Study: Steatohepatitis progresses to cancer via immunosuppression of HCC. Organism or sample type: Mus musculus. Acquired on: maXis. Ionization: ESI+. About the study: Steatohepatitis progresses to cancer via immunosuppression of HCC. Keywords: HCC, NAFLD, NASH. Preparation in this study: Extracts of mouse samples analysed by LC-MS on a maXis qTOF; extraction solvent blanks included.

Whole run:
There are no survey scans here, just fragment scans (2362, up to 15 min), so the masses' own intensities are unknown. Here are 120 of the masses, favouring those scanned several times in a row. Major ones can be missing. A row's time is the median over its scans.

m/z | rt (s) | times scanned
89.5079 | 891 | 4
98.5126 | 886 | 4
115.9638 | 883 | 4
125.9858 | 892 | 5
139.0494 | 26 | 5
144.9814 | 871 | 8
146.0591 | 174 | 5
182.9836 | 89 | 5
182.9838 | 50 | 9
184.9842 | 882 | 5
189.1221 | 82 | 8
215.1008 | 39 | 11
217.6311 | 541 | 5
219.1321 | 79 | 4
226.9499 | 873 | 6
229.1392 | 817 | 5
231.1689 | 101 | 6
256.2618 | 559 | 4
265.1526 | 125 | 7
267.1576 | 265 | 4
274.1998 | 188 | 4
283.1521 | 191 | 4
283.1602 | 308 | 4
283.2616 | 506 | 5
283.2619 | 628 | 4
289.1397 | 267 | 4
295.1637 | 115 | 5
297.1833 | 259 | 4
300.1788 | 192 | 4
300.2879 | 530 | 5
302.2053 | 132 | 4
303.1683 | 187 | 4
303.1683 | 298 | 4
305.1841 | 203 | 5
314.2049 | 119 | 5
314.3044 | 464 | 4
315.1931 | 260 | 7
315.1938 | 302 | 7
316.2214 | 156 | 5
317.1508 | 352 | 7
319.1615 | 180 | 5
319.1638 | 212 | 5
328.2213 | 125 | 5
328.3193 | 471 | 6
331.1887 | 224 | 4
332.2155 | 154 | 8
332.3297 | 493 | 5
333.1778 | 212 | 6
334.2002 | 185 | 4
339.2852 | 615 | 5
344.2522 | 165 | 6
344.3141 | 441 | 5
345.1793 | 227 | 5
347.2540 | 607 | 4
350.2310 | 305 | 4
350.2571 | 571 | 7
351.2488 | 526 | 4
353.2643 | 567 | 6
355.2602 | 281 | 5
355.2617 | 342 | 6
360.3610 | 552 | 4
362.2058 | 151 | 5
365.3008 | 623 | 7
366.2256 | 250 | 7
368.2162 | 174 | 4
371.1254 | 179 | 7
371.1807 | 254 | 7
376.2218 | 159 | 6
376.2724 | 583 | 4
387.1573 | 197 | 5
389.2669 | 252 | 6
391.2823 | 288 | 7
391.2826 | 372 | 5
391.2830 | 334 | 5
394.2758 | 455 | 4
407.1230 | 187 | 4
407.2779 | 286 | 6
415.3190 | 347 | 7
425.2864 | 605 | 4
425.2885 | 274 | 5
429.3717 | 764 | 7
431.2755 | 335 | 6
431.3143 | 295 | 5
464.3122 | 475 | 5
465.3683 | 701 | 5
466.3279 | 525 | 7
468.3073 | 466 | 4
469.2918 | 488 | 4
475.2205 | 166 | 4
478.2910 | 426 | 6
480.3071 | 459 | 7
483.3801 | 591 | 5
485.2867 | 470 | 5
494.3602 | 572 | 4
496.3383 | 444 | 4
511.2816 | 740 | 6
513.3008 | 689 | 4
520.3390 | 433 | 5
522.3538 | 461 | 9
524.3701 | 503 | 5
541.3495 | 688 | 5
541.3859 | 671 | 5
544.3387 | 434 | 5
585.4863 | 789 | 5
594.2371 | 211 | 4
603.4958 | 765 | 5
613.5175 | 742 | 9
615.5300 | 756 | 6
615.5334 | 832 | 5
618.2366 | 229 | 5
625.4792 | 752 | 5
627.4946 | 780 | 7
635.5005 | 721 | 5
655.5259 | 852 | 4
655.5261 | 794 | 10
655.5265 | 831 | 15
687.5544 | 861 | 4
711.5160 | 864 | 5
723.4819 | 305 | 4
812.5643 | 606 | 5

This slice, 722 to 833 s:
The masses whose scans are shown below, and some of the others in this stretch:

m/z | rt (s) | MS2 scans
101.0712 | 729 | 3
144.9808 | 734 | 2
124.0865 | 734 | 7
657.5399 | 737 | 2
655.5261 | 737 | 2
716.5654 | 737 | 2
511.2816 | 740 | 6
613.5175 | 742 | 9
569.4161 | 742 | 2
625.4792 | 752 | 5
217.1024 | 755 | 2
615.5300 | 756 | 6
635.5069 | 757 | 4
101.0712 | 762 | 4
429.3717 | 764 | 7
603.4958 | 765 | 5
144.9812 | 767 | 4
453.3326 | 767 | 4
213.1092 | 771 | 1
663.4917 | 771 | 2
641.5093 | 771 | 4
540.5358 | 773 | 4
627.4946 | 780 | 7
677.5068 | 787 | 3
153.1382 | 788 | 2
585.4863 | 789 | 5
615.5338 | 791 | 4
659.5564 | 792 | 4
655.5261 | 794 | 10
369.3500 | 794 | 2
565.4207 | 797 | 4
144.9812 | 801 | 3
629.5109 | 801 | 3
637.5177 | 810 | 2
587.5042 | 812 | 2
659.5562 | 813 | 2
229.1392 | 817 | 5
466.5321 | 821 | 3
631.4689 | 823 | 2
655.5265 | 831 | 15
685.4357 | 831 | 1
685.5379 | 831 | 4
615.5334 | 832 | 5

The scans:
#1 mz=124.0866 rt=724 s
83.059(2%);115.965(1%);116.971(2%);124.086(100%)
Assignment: Composition C6H10N3+; not identified further. This scan alone may not settle the call.

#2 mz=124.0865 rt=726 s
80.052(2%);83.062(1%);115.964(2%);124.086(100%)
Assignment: Composition C6H10N3+; not identified further. This scan alone may not settle the call.

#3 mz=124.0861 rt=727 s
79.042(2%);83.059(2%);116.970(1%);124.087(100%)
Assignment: Ion formula probably C6H10N3+. (p = 0.67)

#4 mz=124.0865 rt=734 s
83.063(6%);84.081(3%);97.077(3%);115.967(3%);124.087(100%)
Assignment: Fragments: 97.077 C5H9N2+, 84.081 C5H10N+. Ion formula probably C6H10N3+.

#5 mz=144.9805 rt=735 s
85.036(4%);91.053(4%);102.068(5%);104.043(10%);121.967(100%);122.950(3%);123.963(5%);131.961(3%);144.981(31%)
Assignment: Ion formula probably C2H7ClO3P+. This scan alone may not settle the call. Much of the strong signal is not assigned to this ion.

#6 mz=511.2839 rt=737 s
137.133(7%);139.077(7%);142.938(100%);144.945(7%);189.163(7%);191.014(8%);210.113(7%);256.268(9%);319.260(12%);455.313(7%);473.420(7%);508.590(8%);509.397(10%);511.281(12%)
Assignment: Small ions: 137.133 C10H17+.

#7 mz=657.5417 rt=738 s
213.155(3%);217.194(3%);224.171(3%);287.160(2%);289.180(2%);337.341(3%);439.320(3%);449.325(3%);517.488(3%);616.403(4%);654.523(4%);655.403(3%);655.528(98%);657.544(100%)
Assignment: Ion formula probably C40H74NaO5+. This scan alone may not settle the call.

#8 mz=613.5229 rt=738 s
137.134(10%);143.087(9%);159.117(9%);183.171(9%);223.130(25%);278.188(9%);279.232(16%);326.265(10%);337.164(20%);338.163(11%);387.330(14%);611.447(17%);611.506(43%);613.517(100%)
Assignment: Small ions: 159.117 C12H15+, 137.134 C10H17+.

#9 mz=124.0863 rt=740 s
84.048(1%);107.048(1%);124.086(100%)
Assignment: Ion formula probably C6H10N3+. May be an in-source fragment.

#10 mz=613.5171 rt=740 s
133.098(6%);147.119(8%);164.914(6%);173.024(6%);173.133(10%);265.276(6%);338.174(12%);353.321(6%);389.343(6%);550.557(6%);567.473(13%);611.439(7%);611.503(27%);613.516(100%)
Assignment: Mass differences fit C2H6O to 567.473. Assigned ions: 567.473 C38H63O3+, 389.343 C26H45O2+, 353.321 C26H41+, 173.133 C13H17+. Ion formula probably C40H69O4+.

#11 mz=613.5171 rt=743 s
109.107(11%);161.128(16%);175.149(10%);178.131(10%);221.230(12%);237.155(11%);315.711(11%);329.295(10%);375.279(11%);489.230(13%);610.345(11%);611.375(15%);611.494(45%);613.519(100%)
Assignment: Unassigned.

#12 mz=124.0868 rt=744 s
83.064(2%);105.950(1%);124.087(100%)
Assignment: Composition C6H10N3+; not identified further. This scan alone may not settle the call.

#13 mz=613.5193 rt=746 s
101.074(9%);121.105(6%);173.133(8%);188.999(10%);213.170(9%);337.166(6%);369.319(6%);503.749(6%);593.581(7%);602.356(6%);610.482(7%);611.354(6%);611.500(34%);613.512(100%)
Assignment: Assigned product ions: 369.319 C26H41O+, 173.133 C13H17+. Ion formula probably C40H69O4+.

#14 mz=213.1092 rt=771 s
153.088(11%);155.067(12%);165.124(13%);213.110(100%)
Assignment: Mass differences fit C2H4O2 to 153.088. Peaks explained: 155.067 C6H12NaO3+, 153.088 C7H14NaO2+. Ion formula probably C9H18NaO4+. (p = 0.75)

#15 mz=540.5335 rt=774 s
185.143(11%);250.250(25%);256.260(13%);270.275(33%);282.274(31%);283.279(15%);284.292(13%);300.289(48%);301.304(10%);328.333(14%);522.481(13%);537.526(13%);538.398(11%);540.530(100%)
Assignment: Ion formula probably C34H70NO3+.

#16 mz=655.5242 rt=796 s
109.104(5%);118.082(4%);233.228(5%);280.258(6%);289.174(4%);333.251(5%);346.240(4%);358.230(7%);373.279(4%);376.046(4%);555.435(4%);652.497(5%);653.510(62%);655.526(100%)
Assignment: Composition C37H71N2O7+; not identified further. This scan alone may not settle the call.

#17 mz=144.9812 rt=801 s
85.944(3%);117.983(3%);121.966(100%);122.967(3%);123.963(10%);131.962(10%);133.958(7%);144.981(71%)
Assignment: Likely inorganic or metal-containing ion. (p = 0.80)

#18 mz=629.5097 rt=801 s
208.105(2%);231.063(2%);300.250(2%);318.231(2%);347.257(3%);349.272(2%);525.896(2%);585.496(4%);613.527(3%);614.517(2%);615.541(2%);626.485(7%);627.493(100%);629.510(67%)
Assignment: Ion formula probably C40H69O5+. This scan alone may not settle the call.

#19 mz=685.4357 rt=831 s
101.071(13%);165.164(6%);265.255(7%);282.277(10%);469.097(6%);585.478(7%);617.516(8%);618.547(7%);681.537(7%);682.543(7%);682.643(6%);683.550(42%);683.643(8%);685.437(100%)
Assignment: Small ions: 165.164 C12H21+, 101.071 C4H9N2O+.

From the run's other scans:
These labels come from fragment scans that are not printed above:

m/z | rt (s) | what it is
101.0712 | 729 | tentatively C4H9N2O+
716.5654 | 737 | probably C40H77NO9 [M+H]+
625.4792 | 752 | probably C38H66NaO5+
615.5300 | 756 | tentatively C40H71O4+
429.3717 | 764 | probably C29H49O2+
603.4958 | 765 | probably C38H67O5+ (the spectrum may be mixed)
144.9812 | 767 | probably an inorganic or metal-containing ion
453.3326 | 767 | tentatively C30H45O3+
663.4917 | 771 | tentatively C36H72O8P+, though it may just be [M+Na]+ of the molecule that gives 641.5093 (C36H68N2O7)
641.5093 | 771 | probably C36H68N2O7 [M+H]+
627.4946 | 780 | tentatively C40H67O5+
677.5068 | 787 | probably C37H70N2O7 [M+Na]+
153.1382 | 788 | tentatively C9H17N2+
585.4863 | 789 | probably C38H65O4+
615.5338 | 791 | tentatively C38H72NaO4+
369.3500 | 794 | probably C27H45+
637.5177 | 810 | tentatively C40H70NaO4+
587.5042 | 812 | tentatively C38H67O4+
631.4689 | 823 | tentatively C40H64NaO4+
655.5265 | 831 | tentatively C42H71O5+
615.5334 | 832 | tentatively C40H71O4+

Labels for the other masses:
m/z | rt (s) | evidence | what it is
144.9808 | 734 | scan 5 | tentatively C2H7ClO3P+ (the spectrum may be mixed)
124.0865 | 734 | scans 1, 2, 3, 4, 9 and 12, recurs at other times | probably C6H10N3+ (perhaps background, or a peak's tail)
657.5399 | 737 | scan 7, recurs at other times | tentatively C40H74NaO5+ (perhaps background, or a peak's tail)
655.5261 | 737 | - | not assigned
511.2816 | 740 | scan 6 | not assigned
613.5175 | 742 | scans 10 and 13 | tentatively C40H69O4+
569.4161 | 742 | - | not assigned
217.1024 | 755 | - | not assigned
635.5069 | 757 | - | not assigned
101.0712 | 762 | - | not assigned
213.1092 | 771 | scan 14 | tentatively C9H18NaO4+
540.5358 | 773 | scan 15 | tentatively C34H70NO3+
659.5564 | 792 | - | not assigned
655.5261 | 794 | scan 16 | probably C37H71N2O7+
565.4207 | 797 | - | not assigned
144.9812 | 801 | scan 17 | probably an inorganic or metal-containing ion
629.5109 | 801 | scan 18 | tentatively C40H69O5+
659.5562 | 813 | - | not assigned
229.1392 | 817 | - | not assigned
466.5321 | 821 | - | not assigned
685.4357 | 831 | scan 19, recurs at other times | not assigned (perhaps background, or a peak's tail)
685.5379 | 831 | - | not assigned